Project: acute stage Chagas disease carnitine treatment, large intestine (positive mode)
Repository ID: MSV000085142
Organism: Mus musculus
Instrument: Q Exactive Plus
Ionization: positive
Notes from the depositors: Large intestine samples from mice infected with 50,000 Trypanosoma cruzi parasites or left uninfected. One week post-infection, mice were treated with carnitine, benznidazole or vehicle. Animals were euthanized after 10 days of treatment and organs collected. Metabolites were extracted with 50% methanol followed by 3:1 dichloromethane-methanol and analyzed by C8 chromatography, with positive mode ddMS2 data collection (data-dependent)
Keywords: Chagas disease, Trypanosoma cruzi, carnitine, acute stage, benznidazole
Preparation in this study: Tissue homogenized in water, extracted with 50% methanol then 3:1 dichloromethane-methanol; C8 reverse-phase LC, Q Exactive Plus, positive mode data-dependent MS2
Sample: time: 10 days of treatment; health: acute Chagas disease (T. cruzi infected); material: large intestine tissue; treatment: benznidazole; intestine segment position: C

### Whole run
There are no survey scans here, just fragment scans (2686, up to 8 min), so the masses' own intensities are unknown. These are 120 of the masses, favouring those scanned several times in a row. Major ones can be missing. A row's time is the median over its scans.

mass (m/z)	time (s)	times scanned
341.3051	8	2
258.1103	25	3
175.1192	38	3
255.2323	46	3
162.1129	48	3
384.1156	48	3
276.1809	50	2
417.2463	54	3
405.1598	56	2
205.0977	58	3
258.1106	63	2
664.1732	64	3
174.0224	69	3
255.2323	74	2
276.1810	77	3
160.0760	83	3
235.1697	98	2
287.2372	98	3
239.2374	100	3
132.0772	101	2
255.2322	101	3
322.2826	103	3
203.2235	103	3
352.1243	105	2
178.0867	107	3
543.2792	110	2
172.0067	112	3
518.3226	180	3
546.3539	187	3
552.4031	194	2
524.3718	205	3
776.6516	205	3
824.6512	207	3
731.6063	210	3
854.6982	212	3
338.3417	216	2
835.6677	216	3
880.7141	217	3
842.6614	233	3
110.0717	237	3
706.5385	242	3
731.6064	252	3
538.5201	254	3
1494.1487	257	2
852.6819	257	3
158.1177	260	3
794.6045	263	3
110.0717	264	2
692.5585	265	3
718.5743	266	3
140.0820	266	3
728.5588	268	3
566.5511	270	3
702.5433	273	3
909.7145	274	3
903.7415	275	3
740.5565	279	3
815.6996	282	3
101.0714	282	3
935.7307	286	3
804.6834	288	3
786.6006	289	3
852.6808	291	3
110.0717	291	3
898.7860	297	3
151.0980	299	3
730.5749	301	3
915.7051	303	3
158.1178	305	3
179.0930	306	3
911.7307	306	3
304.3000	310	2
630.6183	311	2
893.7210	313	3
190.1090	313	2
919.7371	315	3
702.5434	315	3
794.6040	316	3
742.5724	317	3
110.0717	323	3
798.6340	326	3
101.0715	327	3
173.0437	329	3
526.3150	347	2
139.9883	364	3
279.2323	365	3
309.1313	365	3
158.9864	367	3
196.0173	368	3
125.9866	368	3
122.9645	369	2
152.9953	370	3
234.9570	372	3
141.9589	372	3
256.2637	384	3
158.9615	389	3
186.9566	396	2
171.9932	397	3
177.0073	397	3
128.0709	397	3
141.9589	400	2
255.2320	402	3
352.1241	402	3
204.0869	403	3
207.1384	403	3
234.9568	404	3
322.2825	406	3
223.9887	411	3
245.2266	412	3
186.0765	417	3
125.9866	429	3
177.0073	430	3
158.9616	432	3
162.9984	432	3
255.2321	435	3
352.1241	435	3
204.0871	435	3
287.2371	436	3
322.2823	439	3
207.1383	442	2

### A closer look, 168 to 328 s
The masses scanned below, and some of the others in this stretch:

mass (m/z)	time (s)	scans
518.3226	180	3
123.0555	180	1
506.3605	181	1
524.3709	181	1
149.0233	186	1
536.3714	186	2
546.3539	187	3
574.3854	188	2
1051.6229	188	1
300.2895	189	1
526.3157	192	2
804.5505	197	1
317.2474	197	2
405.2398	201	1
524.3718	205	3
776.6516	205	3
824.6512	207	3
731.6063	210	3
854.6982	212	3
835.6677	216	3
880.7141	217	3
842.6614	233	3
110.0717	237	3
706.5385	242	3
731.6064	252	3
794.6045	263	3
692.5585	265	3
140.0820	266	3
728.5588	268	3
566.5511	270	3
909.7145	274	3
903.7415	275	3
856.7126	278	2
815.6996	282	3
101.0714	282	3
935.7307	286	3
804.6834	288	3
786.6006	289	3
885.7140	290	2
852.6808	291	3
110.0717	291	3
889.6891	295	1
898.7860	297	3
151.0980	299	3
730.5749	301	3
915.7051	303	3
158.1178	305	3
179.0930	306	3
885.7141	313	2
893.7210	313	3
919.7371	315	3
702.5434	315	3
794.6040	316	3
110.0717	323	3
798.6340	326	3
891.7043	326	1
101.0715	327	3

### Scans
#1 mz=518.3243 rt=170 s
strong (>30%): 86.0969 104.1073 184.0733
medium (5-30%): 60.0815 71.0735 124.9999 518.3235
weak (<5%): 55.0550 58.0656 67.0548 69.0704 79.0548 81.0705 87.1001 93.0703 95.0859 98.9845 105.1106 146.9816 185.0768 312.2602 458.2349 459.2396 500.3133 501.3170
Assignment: Ion formula C24H50NNaO7P+; adduct and structure open. Class: Glycerophospholipids. This ion alone may not settle the call.

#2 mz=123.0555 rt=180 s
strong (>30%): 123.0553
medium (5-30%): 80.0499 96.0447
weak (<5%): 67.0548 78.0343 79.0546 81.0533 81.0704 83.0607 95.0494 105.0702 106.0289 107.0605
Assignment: [M+H]+ of C6H6N2O; probably Nicotinamide, NC(=O)c1cccnc1 or a near isomer. Class: Pyridines and derivatives.
Chance of each structure for C6H6N2O [M+H]+: Nicotinamide, NC(=O)c1cccnc1, p=0.48; something else, p=0.52

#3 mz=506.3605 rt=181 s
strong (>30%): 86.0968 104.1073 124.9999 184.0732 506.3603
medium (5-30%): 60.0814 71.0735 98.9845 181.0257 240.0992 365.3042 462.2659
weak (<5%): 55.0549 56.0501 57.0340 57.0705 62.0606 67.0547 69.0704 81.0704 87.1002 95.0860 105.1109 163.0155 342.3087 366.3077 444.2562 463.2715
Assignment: Likely formula C26H52NO6P ([M+H]+, ion C26H53NO6P+).

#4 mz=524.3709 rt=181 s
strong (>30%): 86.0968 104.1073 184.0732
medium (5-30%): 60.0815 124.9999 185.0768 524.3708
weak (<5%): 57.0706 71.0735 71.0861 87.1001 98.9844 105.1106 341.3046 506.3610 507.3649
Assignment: lysophosphatidylcholine; LPC 18:0; C26H54NO7P; [M+H]+.

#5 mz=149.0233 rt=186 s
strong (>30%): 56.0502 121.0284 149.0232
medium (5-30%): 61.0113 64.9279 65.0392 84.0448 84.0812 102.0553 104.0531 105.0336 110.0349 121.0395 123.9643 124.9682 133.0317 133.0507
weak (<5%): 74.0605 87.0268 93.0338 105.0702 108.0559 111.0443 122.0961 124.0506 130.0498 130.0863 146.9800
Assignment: Mass differences fit CO to 121.0284, CO2 to 105.0336. Fragments with one fitting formula: 102.0553 C4H8NO2+, 93.0338 C6H5O+, 84.0448 C4H6NO+, 74.0605 C3H8NO+, 65.0392 C5H5+. Possible markers: 84.0448 (glutamate or glutamine fragment).

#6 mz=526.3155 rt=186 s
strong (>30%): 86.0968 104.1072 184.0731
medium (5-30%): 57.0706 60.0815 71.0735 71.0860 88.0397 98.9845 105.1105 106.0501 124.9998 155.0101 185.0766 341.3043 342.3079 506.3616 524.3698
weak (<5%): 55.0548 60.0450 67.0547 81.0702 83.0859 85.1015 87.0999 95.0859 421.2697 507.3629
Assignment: Assigned product ions: 184.0731 C5H15NO4P+, 124.9998 C2H6O4P+, 104.1072 C5H14NO+, 86.0968 C5H12N+. A weak lead: LPS 18:0, C24H48NO9P, [M+H]+.

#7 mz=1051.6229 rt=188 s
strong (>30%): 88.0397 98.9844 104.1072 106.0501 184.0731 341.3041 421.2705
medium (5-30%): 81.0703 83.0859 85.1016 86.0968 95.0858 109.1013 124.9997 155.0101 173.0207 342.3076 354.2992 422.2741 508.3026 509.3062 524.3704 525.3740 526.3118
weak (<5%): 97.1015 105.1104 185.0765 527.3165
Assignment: Appears at about the same time as scan 6, and the two masses fit one molecule, C24H48NO9P, as [M+H]+ there and [2M+H]+ here. That would make the ion C48H97N2O18P2+.

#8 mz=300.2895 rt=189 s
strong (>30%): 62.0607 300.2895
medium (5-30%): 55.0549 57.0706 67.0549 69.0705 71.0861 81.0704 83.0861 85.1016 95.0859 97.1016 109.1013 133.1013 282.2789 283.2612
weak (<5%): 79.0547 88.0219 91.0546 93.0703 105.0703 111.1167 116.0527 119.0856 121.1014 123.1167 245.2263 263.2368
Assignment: Fragment formulas: 95.0859 C7H11+, 62.0607 C2H8NO+, 57.0706 C4H9+. Fragments are those of a N-acylethanolamine. Mass fits NAE 16:0, C18H37NO2, as [M+H]+. The spectrum gives chain length, not branching or attachment site.

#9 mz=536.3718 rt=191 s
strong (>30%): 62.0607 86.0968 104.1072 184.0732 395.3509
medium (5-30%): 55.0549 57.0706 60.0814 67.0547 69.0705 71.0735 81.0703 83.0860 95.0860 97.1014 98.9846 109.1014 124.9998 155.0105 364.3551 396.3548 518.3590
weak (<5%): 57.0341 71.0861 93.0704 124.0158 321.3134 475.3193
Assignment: Fragment formulas: 184.0732 C5H15NO4P+, 104.1072 C5H14NO+, 86.0968 C5H12N+, 62.0607 C2H8NO+. Ion formula C27H55NO7P+; adduct and structure open.

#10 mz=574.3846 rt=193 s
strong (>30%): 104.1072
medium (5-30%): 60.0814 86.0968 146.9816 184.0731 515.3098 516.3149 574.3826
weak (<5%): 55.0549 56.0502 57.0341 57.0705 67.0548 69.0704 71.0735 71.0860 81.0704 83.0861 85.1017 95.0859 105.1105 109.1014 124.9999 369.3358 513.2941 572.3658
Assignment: Likely formula C28H58NO7P ([M+Na]+, ion C28H58NNaO7P+).

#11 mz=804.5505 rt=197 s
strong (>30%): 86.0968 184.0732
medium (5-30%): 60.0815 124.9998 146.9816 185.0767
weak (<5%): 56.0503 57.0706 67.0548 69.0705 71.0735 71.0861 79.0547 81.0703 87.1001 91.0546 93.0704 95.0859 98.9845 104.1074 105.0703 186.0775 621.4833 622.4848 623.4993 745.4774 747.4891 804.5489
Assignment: Likely formula C46H78NO8P ([M+H]+, ion C46H79NO8P+). Class: Glycerophospholipids.

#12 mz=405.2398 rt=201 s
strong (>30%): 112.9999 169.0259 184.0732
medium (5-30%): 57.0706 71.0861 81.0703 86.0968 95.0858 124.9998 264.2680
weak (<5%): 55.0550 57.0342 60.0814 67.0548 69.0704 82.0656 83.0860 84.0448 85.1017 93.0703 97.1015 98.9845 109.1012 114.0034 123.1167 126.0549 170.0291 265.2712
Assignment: Fragments with one fitting formula: 95.0858 C7H11+, 86.0968 C5H12N+, 81.0703 C6H9+, 71.0861 C5H11+, 57.0706 C4H9+.

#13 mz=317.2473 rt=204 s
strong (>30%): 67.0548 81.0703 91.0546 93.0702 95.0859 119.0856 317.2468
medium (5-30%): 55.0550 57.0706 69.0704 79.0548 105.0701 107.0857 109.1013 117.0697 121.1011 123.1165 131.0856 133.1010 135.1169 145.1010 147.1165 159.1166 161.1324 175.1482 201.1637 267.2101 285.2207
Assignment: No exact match. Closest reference: FA 20:4;O ([M+H-H2O]+ 303.2319), shifted by +14.0157 (+CH2). (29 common, 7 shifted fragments) That gives C21H33O2+. Likely change: one more CH2 (methylated form or homolog). The scaffold is a hypothesis.

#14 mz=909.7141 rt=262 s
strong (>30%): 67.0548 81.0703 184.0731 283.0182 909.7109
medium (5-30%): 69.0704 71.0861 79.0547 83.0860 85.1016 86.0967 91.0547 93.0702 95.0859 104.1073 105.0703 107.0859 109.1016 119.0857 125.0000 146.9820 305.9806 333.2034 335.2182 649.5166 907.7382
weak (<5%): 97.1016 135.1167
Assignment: Fragments with one fitting formula: 95.0859 C7H11+, 86.0967 C5H12N+, 81.0703 C6H9+, 79.0547 C6H7+, 67.0548 C5H7+.

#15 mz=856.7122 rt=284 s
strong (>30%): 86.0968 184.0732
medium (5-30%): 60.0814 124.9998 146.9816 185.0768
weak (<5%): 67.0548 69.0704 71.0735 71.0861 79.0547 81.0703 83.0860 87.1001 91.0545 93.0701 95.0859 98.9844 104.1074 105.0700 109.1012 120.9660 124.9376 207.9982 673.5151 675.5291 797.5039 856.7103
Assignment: Fragments: 184.0732 C5H15NO4P+, 124.9998 C2H6O4P+, 86.0968 C5H12N+, 67.0548 C5H7+, 60.0814 C3H10N+. Likely formula C50H98NO7P ([M+H]+, ion C50H99NO7P+).

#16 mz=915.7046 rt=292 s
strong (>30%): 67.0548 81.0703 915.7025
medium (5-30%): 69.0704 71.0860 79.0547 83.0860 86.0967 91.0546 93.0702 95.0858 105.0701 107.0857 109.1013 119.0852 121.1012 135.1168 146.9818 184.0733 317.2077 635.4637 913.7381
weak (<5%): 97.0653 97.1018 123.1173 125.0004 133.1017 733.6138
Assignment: Fragments with one fitting formula: 95.0858 C7H11+, 93.0702 C7H9+, 81.0703 C6H9+, 79.0547 C6H7+, 67.0548 C5H7+.

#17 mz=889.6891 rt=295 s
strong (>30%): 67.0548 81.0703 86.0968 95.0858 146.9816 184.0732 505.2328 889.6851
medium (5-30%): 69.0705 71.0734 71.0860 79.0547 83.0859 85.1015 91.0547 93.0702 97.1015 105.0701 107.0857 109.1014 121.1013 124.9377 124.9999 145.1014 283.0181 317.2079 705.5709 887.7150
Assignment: Fragments with one fitting formula: 95.0858 C7H11+, 86.0968 C5H12N+, 81.0703 C6H9+, 79.0547 C6H7+, 67.0548 C5H7+.

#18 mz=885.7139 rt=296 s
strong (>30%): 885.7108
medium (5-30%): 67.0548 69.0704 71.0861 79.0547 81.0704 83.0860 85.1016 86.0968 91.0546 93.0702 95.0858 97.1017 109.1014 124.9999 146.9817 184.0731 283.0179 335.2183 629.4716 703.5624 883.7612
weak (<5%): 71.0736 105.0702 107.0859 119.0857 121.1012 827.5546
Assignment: Fragments with one fitting formula: 95.0858 C7H11+, 86.0968 C5H12N+, 81.0704 C6H9+, 71.0861 C5H11+, 67.0548 C5H7+.

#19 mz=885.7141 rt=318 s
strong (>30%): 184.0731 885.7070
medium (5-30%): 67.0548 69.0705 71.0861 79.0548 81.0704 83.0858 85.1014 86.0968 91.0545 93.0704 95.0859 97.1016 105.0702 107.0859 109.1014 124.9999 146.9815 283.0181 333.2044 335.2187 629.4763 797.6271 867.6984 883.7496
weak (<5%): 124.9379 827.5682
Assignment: Fragments with one fitting formula: 95.0859 C7H11+, 86.0968 C5H12N+, 81.0704 C6H9+, 71.0861 C5H11+, 67.0548 C5H7+.

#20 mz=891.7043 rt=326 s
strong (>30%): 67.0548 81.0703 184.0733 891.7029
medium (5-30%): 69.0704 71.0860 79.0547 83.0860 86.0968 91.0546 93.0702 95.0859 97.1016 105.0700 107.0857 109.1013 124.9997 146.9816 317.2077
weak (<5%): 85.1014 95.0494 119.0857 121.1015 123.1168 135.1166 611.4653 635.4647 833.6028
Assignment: Fragments with one fitting formula: 95.0859 C7H11+, 86.0968 C5H12N+, 81.0703 C6H9+, 69.0704 C5H9+, 67.0548 C5H7+.

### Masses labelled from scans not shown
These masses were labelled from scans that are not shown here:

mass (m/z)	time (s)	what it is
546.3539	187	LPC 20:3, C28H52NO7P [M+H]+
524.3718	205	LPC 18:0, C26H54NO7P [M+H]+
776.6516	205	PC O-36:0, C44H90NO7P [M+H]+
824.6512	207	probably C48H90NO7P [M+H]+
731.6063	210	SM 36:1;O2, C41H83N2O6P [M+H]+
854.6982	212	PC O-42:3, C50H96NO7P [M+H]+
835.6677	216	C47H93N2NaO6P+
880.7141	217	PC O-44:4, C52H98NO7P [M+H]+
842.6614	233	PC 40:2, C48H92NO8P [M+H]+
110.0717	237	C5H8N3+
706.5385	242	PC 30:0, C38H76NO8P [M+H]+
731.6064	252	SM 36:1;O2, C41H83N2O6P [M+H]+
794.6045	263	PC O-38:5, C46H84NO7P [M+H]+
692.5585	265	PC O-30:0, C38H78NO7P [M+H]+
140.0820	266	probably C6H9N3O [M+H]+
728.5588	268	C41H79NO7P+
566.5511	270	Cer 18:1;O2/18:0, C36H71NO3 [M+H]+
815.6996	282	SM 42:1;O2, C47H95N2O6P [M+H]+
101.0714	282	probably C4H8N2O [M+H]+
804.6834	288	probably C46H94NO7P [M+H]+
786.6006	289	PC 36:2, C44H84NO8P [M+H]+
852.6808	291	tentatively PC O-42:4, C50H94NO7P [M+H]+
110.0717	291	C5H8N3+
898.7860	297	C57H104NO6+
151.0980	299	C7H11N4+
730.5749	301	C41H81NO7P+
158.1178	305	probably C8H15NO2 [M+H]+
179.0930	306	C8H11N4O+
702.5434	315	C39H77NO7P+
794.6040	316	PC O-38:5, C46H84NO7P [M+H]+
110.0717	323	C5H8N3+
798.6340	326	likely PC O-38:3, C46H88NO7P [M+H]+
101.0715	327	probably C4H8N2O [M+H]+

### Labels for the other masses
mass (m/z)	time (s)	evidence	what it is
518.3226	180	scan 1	probably C24H50NNaO7P+
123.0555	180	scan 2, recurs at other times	likely Nicotinamide or an isomer, C6H6N2O [M+H]+ (perhaps background, or a peak's tail)
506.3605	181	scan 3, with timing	probably [M+H-H2O]+ of the molecule that gives 524.3709 (LPC 18:0)
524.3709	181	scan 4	LPC 18:0, C26H54NO7P [M+H]+
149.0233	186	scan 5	no label
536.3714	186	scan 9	C27H55NO7P+
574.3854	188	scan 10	probably C28H58NO7P [M+Na]+
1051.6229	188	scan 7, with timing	probably [2M+H]+ of the molecule that gives 526.3157 (tentatively LPS 18:0)
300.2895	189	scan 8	NAE 16:0, C18H37NO2 [M+H]+
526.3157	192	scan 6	tentatively LPS 18:0, C24H48NO9P [M+H]+
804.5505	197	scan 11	probably C46H78NO8P [M+H]+
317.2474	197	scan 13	C21H33O2+
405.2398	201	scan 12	no label
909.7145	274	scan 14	no label
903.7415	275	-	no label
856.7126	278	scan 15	probably C50H98NO7P [M+H]+
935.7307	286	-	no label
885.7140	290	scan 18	no label
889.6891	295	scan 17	no label
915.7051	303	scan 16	no label
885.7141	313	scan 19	no label
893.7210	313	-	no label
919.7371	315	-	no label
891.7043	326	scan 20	no label

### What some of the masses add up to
- At 181 s, 2 masses probably come from one molecule, LPC 18:0 (C26H54NO7P): 524.3709 [M+H]+ and 506.3605 [M+H-H2O]+.
- At 192 s, 2 masses probably come from one molecule, tentatively LPS 18:0 (C24H48NO9P): 526.3157 [M+H]+ and 1051.6229 [2M+H]+.